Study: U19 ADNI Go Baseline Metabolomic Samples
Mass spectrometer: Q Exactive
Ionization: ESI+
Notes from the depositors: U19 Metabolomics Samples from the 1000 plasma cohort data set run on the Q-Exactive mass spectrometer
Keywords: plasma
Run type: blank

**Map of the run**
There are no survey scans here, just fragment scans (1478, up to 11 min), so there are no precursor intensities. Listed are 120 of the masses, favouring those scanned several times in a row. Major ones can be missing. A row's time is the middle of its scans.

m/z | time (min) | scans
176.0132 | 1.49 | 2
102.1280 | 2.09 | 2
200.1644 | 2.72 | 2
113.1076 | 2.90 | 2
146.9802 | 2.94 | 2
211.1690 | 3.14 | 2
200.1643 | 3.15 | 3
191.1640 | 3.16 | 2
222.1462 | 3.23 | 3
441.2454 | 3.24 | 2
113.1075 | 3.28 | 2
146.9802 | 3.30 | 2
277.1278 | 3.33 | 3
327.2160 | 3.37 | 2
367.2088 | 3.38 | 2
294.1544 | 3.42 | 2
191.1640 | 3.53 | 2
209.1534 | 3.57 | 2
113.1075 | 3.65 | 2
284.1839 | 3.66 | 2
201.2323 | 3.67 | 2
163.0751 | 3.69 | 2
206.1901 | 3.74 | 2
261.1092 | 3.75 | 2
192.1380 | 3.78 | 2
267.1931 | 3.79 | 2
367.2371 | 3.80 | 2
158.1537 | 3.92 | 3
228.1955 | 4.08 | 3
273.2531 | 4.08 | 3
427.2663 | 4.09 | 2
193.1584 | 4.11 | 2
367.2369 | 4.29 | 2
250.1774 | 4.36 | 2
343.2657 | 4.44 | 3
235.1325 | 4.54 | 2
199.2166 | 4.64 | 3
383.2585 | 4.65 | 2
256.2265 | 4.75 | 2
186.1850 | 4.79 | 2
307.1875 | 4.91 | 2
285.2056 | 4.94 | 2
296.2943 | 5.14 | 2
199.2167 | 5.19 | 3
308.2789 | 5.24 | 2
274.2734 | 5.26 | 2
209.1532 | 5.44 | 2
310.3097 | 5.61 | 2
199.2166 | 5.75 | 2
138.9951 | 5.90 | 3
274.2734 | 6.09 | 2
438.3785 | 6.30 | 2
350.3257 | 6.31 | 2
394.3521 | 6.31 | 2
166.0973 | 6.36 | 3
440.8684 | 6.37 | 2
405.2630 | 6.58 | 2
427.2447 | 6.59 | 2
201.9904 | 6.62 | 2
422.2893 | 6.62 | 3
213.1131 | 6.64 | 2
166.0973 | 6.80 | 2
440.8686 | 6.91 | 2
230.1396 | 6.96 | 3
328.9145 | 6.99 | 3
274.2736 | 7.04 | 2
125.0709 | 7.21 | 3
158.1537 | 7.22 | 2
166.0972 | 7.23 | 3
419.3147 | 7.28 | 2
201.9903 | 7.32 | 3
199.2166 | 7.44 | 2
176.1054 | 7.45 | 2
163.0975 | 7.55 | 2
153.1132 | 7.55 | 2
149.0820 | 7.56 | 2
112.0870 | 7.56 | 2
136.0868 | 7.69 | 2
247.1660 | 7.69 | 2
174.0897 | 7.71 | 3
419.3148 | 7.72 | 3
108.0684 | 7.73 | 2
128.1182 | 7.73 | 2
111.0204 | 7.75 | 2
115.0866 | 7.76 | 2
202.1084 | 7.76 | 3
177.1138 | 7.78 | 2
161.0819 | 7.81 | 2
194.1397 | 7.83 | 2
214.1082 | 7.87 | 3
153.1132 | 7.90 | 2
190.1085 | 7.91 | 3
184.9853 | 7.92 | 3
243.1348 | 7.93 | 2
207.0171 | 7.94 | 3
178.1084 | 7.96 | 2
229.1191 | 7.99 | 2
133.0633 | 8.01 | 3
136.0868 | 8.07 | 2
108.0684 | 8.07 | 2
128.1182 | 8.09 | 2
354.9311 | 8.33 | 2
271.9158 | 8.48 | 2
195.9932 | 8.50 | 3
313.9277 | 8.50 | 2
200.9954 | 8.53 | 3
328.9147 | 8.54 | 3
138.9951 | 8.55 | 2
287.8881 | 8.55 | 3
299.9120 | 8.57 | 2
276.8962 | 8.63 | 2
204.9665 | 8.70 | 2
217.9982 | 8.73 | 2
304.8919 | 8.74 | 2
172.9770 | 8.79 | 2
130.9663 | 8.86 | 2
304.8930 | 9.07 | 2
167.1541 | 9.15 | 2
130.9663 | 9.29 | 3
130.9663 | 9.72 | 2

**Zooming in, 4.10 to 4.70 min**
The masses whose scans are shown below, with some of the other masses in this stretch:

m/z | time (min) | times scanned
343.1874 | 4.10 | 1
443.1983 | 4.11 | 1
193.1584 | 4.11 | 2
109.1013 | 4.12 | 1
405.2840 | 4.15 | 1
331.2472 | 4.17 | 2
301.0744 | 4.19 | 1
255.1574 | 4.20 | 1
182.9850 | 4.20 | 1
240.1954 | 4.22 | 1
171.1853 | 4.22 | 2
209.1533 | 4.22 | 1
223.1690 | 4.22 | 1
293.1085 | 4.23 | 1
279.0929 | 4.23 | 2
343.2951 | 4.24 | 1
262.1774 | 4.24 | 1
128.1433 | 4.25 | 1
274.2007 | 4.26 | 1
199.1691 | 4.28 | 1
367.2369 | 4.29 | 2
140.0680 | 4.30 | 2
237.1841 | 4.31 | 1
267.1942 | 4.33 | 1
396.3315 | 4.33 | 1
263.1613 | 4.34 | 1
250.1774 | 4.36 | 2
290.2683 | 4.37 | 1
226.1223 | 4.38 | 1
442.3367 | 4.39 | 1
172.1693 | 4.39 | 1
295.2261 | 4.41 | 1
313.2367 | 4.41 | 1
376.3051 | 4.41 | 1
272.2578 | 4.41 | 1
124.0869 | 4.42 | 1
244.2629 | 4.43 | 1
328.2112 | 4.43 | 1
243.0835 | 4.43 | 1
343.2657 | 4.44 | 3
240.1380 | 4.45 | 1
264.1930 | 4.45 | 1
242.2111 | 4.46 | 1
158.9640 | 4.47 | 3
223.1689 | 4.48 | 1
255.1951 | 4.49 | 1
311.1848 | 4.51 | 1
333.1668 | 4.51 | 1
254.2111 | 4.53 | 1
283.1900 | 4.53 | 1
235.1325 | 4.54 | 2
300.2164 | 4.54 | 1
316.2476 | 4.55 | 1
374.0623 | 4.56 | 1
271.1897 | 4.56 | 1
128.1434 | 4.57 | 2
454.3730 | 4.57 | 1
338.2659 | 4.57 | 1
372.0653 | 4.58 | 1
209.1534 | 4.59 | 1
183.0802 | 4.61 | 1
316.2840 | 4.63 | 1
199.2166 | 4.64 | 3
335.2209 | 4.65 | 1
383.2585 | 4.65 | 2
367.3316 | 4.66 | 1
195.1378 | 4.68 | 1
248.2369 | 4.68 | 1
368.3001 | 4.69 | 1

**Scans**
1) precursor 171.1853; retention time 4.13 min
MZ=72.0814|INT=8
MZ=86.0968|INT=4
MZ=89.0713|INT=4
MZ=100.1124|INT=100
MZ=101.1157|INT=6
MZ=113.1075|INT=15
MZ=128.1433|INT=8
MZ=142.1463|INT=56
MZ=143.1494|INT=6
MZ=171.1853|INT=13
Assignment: Likely formula C10H22N2 ([M+H]+, ion C10H23N2+).
Structure candidates for C10H22N2 [M+H]+, most likely first:
- N,N,N',N'-tetraethylethene-1,2-diamine, CCN(C=CN(CC)CC)CC: 0.17
- none of these: 0.83
Annotated peaks:
- 171.1853 = C10H23N2+ precursor
- 128.1433 = C8H18N+ loss of C2H5N
- 113.1075 = C6H13N2+ loss of C4H10
- 100.1124 = C6H14N+ loss of C4H9N
- 86.0968 = C5H12N+ loss of C5H11N
- 72.0814 = C4H10N+ loss of C6H13N

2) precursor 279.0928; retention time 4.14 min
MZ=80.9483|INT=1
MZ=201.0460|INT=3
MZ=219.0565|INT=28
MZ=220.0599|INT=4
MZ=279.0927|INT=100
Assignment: Tentative composition C18H16OP+.

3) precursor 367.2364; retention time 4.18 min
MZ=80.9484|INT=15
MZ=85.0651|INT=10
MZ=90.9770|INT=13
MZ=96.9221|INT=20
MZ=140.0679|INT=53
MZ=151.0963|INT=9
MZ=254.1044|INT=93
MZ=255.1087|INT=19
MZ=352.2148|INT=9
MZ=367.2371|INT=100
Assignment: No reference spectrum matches. No formula scored well. Small ions: 85.0651 C5H9O+.

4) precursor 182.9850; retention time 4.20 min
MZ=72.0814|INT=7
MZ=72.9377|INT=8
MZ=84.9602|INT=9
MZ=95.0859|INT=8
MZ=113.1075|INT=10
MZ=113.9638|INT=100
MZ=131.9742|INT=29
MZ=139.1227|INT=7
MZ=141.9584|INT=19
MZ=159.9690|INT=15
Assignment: Reads as inorganic or metal-containing ion.

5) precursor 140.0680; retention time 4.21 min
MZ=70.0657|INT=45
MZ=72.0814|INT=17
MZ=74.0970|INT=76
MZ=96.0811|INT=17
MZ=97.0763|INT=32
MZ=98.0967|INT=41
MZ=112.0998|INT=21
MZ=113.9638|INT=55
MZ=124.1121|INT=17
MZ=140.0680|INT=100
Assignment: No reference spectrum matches. No formula scored well. Small ions: 72.0814 C4H10N+, 70.0657 C4H8N+. Possible markers: 70.0657 (proline immonium).

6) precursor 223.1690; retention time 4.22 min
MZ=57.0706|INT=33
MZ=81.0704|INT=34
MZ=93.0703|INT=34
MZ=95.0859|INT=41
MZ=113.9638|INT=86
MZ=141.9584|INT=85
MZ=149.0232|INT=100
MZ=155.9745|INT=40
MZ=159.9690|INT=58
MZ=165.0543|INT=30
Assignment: Likely formula C14H22O2 ([M+H]+, ion C14H23O2+). Some main peaks are unassigned, so the spectrum may be mixed.

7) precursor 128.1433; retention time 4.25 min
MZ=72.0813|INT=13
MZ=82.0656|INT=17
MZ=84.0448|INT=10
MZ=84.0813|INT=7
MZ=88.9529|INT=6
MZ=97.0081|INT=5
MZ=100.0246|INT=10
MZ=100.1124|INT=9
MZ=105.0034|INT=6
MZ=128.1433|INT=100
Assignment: Likely formula C8H17N ([M+H]+, ion C8H18N+).

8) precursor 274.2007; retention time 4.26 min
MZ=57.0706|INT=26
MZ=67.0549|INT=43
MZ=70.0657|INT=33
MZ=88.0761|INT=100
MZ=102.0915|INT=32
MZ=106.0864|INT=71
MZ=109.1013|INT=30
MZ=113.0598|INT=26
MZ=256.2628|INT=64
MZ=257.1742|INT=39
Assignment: The ion is C14H28NO4+.
Annotated peaks:
- 257.1742 = C14H25O4+ loss of NH3
- 113.0598 = C6H9O2+
- 109.1013 = C8H13+
- 67.0549 = C5H7+
- 57.0706 = C4H9+

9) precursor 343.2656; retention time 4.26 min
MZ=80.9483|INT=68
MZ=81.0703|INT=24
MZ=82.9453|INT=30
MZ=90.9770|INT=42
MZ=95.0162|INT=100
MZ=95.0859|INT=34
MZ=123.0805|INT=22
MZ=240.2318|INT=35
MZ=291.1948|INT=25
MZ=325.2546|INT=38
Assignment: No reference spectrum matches. No formula scored well. Small ions: 123.0805 C8H11O+, 95.0859 C7H11+, 81.0703 C6H9+.

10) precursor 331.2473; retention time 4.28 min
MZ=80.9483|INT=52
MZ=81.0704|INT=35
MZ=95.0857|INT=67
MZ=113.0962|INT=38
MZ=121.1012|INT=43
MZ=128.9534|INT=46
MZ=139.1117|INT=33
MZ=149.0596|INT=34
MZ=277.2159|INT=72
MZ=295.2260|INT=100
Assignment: Likely formula C18H34O5 ([M+H]+, ion C18H35O5+).
Annotated peaks:
- 277.2159 = C18H29O2+ loss of 3 H2O
- 149.0596 = C9H9O2+
- 139.1117 = C9H15O+
- 121.1012 = C9H13+
- 113.0962 = C7H13O+
- 95.0857 = C7H11+
- 81.0704 = C6H9+

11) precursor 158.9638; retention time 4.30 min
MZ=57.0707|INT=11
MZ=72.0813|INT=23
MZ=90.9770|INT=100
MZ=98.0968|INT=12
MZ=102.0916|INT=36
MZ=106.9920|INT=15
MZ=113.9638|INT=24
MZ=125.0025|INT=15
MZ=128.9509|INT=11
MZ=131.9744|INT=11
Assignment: Reads as salt cluster ion. A better scan would help confirm this.

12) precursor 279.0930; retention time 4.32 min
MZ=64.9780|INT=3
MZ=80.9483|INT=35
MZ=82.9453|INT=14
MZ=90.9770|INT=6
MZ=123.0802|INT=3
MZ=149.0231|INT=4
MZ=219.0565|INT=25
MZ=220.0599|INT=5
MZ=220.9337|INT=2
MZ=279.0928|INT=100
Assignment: Tentative composition C18H16OP+.

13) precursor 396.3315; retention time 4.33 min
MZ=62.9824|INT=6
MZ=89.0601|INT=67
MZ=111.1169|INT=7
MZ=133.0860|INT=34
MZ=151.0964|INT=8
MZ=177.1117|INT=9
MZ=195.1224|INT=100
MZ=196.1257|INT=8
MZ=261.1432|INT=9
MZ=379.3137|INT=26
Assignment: Likely formula C20H42O6 ([M+NH4]+, ion C20H46NO6+).
Structure candidates for C20H42O6 [M+NH4]+, most likely first:
- OCCCCCCCCCCCCOCCOCCOCCOCCO: 0.11
- CCCCCCCCCCCC(O)OCCOCCOCCOCCO (in silico): 0.03
- none of these: 0.86
Annotated peaks:
- 195.1224 = C8H19O5+
- 177.1117 = C8H17O4+
- 151.0964 = C6H15O4+
- 133.0860 = C6H13O3+
- 111.1169 = C8H15+
- 89.0601 = C4H9O2+

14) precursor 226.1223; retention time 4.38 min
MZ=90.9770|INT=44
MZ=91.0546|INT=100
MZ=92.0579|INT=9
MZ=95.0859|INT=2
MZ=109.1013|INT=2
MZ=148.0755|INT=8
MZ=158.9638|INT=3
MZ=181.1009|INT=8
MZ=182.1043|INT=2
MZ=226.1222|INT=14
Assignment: The ion is C15H16NO+.
Annotated peaks:
- 226.1222 = C15H16NO+ precursor
- 181.1009 = C14H13+ loss of CH3NO
- 148.0755 = C9H10NO+ loss of C6H6
- 91.0546 = C7H7+

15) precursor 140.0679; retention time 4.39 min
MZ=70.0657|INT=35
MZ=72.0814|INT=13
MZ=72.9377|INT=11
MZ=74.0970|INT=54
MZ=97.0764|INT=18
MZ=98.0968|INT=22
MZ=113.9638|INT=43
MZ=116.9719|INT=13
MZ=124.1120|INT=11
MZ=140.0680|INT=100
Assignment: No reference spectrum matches. No formula scored well. Small ions: 72.0814 C4H10N+, 70.0657 C4H8N+. Possible markers: 70.0657 (proline immonium).

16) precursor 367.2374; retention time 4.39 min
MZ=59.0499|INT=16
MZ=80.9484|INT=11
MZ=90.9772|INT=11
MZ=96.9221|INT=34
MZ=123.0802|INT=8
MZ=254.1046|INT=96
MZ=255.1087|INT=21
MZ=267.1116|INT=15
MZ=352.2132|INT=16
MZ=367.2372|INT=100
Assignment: Tentative composition C23H31N2O2+.
Annotated peaks:
- 367.2372 = C23H31N2O2+ precursor
- 254.1046 = C15H14N2O2+•
- 123.0802 = C8H11O+
- 59.0499 = C3H7O+

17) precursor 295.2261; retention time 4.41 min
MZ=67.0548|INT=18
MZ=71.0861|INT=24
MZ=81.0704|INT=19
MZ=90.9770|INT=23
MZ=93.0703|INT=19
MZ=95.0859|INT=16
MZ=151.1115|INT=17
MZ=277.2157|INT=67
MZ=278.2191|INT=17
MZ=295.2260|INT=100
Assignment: The ion is C18H31O3+.
Annotated peaks:
- 295.2260 = C18H31O3+ precursor
- 277.2157 = C18H29O2+ loss of H2O
- 151.1115 = C10H15O+
- 95.0859 = C7H11+
- 93.0703 = C7H9+
- 81.0704 = C6H9+
- 71.0861 = C5H11+
- 67.0548 = C5H7+

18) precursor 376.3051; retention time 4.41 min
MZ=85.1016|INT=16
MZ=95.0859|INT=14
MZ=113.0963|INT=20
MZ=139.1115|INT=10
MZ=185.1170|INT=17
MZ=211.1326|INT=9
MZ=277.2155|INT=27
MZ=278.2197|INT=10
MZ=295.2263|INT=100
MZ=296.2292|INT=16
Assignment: Likely formula C20H38O5 ([M+NH4]+, ion C20H42NO5+).
Annotated peaks:
- 295.2263 = C18H31O3+
- 185.1170 = C10H17O3+
- 139.1115 = C9H15O+
- 113.0963 = C7H13O+
- 95.0859 = C7H11+
- 85.1016 = C6H13+

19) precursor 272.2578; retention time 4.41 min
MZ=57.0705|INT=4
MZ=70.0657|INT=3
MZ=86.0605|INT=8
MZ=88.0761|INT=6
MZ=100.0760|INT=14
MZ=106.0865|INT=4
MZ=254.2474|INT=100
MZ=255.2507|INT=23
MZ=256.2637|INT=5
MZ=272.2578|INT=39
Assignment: Likely formula C16H33NO2 ([M+H]+, ion C16H34NO2+).
Structure candidates for C16H33NO2 [M+H]+, most likely first:
- CCCCCCCCCCCCN1CCOC(O)C1 (in silico): 0.11
- none of these: 0.89
Annotated peaks:
- 272.2578 = C16H34NO2+ precursor
- 254.2474 = C16H32NO+ loss of H2O
- 100.0760 = C5H10NO+
- 88.0761 = C4H10NO+
- 86.0605 = C4H8NO+
- 57.0705 = C4H9+

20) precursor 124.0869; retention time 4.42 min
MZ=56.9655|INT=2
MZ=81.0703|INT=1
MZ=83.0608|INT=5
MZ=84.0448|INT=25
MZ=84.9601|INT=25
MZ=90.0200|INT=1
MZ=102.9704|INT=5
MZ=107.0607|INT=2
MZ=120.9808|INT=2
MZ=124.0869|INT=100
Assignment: Tentative composition C6H10N3+. The call may need more than this one scan.

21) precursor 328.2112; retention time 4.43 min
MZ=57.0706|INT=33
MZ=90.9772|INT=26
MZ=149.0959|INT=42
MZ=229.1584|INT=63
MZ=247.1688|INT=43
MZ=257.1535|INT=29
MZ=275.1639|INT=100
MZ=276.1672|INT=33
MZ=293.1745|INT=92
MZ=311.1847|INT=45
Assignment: The ion is C17H30NO5+.
Annotated peaks:
- 311.1847 = C17H27O5+ loss of NH3
- 293.1745 = C17H25O4+ loss of H2O + NH3
- 275.1639 = C17H23O3+ loss of 2 H2O + NH3
- 257.1535 = C17H21O2+
- 247.1688 = C16H23O2+
- 229.1584 = C16H21O+
- 149.0959 = C10H13O+
- 57.0706 = C4H9+

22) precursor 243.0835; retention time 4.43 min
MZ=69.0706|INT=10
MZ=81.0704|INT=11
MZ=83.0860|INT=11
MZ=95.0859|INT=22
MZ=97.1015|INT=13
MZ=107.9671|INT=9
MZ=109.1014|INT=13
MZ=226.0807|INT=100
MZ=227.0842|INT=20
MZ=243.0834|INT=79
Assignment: Level 4: C15H15OS+.
Annotated peaks:
- 243.0834 = C15H15OS+ precursor
- 226.0807 = C15H14S+•
- 95.0859 = C7H11+
- 81.0704 = C6H9+
- 69.0706 = C5H9+

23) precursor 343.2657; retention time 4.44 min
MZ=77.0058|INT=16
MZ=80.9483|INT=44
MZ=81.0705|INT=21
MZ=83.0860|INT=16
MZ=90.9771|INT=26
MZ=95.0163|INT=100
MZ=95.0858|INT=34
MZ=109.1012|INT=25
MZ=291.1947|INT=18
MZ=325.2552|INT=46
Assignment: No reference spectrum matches. No formula scored well. Mass differences fit H2O to 325.2552. Small ions: 109.1012 C8H13+, 95.0858 C7H11+, 83.0860 C6H11+, 81.0705 C6H9+.

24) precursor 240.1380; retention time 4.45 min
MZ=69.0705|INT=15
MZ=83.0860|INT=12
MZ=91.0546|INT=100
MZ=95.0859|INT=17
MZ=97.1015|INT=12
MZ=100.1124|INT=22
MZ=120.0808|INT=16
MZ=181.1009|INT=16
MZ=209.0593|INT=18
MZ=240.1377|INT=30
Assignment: Likely formula C16H17NO ([M+H]+, ion C16H18NO+).
Structure candidates for C16H17NO [M+H]+, most likely first:
- N,N-dibenzylacetamide, CC(=O)N(Cc1ccccc1)Cc1ccccc1: 0.46
- none of these: 0.54
Annotated peaks:
- 240.1377 = C16H18NO+ precursor
- 181.1009 = C14H13+ loss of C2H5NO
- 120.0808 = C8H10N+
- 97.1015 = C7H13+
- 95.0859 = C7H11+
- 91.0546 = C7H7+
- 83.0860 = C6H11+
- 69.0705 = C5H9+

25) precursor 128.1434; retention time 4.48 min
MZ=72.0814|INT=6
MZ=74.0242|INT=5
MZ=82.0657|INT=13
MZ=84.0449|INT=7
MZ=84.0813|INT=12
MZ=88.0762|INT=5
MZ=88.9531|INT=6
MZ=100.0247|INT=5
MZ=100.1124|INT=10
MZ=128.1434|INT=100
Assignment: Tentative composition C8H18N+.

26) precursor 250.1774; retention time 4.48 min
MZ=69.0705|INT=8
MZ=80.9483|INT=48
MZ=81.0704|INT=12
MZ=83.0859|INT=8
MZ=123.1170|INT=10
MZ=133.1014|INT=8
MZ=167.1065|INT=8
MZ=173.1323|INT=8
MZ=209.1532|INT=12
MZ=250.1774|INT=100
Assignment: The ion is C13H25NNaO2+. Another ion of the same compound would help confirm this.
Annotated peaks:
- 250.1774 = C13H25NNaO2+ precursor
- 209.1532 = C13H21O2+
- 173.1323 = C13H17+
- 167.1065 = C10H15O2+
- 133.1014 = C10H13+
- 123.1170 = C9H15+
- 83.0859 = C6H11+
- 81.0704 = C6H9+
- 69.0705 = C5H9+

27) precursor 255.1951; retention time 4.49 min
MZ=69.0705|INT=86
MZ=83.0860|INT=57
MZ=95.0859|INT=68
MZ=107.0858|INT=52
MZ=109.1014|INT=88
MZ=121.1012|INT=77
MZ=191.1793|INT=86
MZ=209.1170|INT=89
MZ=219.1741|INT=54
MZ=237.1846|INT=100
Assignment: The ion is C15H27O3+.
Annotated peaks:
- 237.1846 = C15H25O2+ loss of H2O
- 219.1741 = C15H23O+ loss of 2 H2O
- 191.1793 = C14H23+ loss of CH2O2 + H2O
- 121.1012 = C9H13+
- 109.1014 = C8H13+
- 107.0858 = C8H11+
- 95.0859 = C7H11+
- 83.0860 = C6H11+
- 69.0705 = C5H9+

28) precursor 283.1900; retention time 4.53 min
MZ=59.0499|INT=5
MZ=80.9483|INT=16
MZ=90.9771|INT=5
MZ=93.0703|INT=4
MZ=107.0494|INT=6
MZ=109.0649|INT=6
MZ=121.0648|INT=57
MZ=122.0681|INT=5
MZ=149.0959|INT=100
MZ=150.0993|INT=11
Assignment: Likely formula C16H26O4 ([M+H]+, ion C16H27O4+).
Annotated peaks:
- 149.0959 = C10H13O+
- 121.0648 = C8H9O+
- 109.0649 = C7H9O+
- 107.0494 = C7H7O+
- 59.0499 = C3H7O+

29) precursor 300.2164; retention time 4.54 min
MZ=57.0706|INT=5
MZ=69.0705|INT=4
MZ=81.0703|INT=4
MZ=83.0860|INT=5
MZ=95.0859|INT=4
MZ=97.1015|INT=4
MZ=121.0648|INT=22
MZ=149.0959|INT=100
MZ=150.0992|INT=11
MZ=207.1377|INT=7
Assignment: Comes out with scan 28, and the two masses fit one molecule, C16H26O4, as [M+H]+ there and [M+NH4]+ here. So this ion is probably C16H30NO4+.
Annotated peaks:
- 207.1377 = C13H19O2+
- 149.0959 = C10H13O+
- 121.0648 = C8H9O+
- 97.1015 = C7H13+
- 95.0859 = C7H11+
- 83.0860 = C6H11+
- 81.0703 = C6H9+
- 69.0705 = C5H9+
- 57.0706 = C4H9+

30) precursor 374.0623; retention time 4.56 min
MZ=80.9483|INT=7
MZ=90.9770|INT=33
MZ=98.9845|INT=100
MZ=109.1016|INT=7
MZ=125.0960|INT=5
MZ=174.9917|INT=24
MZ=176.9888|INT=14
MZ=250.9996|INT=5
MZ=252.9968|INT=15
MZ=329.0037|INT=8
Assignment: Reads as inorganic or metal-containing ion.

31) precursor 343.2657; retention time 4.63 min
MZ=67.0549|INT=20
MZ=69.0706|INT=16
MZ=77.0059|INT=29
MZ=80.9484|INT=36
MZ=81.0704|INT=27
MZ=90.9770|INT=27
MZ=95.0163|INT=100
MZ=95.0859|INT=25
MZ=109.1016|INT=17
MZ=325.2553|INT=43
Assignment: Likely formula C20H38O2S ([M+H]+, ion C20H39O2S+). A better scan would help confirm this.
Structure candidates for C20H38O2S [M+H]+, most likely first:
- CCCCCC=CCC=CCCCCCCCCS(=O)CCO (in silico): 0.11
- none of these: 0.89
Annotated peaks:
- 109.1016 = C8H13+
- 95.0859 = C7H11+
- 95.0163 = C2H7O2S+
- 81.0704 = C6H9+
- 77.0059 = C2H5OS+
- 69.0706 = C5H9+
- 67.0549 = C5H7+

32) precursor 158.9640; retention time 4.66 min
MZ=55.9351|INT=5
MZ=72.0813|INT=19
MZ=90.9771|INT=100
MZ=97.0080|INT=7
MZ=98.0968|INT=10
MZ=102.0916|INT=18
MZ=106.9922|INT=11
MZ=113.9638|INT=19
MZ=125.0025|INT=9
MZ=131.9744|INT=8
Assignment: Reads as salt cluster ion. A better scan would help confirm this.

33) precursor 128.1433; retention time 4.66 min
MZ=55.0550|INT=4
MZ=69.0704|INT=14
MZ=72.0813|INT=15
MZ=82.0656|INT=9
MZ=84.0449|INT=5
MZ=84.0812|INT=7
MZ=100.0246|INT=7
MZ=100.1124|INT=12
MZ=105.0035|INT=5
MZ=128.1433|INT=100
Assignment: Tentative composition C8H18N+.
Annotated peaks:
- 128.1433 = C8H18N+ precursor
- 100.1124 = C6H14N+ loss of C2H4
- 84.0812 = C5H10N+ loss of C3H8
- 72.0813 = C4H10N+ loss of C4H8
- 69.0704 = C5H9+ loss of C3H9N
- 55.0550 = C4H7+ loss of C4H11N

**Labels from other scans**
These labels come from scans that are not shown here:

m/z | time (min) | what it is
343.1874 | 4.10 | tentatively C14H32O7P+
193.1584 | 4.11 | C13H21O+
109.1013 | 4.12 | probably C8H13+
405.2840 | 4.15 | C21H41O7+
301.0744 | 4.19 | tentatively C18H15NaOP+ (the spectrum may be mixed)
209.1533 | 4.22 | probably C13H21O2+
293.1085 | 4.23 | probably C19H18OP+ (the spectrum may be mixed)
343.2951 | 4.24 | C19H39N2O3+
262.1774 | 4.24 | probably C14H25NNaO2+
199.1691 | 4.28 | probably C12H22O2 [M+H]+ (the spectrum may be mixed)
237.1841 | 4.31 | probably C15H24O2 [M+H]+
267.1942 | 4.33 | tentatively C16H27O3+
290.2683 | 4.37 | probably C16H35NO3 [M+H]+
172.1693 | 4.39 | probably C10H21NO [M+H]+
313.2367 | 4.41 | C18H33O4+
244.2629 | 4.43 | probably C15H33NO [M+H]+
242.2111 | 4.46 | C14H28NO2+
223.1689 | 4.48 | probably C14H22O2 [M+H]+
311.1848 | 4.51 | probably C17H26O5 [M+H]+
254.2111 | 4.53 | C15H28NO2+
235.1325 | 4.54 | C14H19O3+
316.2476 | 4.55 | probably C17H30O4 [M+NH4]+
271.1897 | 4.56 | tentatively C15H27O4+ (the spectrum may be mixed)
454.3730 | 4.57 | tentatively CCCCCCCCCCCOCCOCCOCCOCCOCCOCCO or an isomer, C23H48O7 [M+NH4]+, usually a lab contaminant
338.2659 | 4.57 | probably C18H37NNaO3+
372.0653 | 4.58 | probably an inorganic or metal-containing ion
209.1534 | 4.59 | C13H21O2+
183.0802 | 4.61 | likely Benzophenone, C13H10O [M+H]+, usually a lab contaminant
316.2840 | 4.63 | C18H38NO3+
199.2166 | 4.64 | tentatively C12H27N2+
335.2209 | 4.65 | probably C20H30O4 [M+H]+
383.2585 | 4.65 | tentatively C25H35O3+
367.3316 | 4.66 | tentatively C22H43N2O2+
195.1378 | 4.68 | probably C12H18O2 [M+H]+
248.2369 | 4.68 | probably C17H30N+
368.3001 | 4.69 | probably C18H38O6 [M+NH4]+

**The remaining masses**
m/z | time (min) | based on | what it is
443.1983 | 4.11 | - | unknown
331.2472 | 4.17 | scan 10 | probably C18H34O5 [M+H]+
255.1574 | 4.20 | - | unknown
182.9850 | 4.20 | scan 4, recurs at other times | probably an inorganic or metal-containing ion (perhaps background, or a peak's tail)
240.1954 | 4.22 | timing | probably [M+NH4]+ of the molecule that gives 223.1690 (C14H22O2)
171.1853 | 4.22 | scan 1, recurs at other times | probably C10H22N2 [M+H]+ (perhaps background, or a peak's tail)
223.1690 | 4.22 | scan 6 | probably C14H22O2 [M+H]+ (the spectrum may be mixed)
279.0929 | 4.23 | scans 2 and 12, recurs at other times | tentatively C18H16OP+ (perhaps background, or a peak's tail)
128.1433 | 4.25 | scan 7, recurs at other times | probably C8H17N [M+H]+ (perhaps background, or a peak's tail)
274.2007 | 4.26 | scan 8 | C14H28NO4+
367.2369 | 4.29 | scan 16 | tentatively C23H31N2O2+
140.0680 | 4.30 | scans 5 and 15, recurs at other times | unknown (perhaps background, or a peak's tail)
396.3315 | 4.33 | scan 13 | probably C20H42O6 [M+NH4]+
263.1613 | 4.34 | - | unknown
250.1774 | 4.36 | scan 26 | probably C13H25NNaO2+
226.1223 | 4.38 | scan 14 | C15H16NO+
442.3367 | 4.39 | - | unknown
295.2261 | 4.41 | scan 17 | C18H31O3+
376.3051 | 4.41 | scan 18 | probably C20H38O5 [M+NH4]+
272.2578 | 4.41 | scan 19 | probably C16H33NO2 [M+H]+
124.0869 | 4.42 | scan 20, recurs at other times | tentatively C6H10N3+ (perhaps background, or a peak's tail)
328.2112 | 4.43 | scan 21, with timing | probably [M+NH4]+ of the molecule that gives 311.1848 (C17H26O5)
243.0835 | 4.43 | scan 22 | C15H15OS+
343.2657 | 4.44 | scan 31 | probably C20H38O2S [M+H]+
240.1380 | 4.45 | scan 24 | probably C16H17NO [M+H]+
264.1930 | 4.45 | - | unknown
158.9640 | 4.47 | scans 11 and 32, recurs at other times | probably a salt cluster ion (perhaps background, or a peak's tail)
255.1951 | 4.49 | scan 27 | C15H27O3+
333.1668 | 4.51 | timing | probably [M+Na]+ of the molecule that gives 311.1848 (C17H26O5)
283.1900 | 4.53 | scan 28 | probably C16H26O4 [M+H]+
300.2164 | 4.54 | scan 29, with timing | probably [M+NH4]+ of the molecule that gives 283.1900 (C16H26O4)
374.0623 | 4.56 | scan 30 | probably an inorganic or metal-containing ion
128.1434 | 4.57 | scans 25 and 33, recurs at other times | tentatively C8H18N+ (perhaps background, or a peak's tail)

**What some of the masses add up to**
- At 4.22 min, 2 masses probably come from one molecule, C14H22O2: 223.1690 [M+H]+ and 240.1954 [M+NH4]+.
- At 4.51 min, 3 masses probably come from one molecule, C17H26O5: 311.1848 [M+H]+, 333.1668 [M+Na]+ and 328.2112 [M+NH4]+.
- At 4.53 min, 2 masses probably come from one molecule, C16H26O4: 283.1900 [M+H]+ and 300.2164 [M+NH4]+.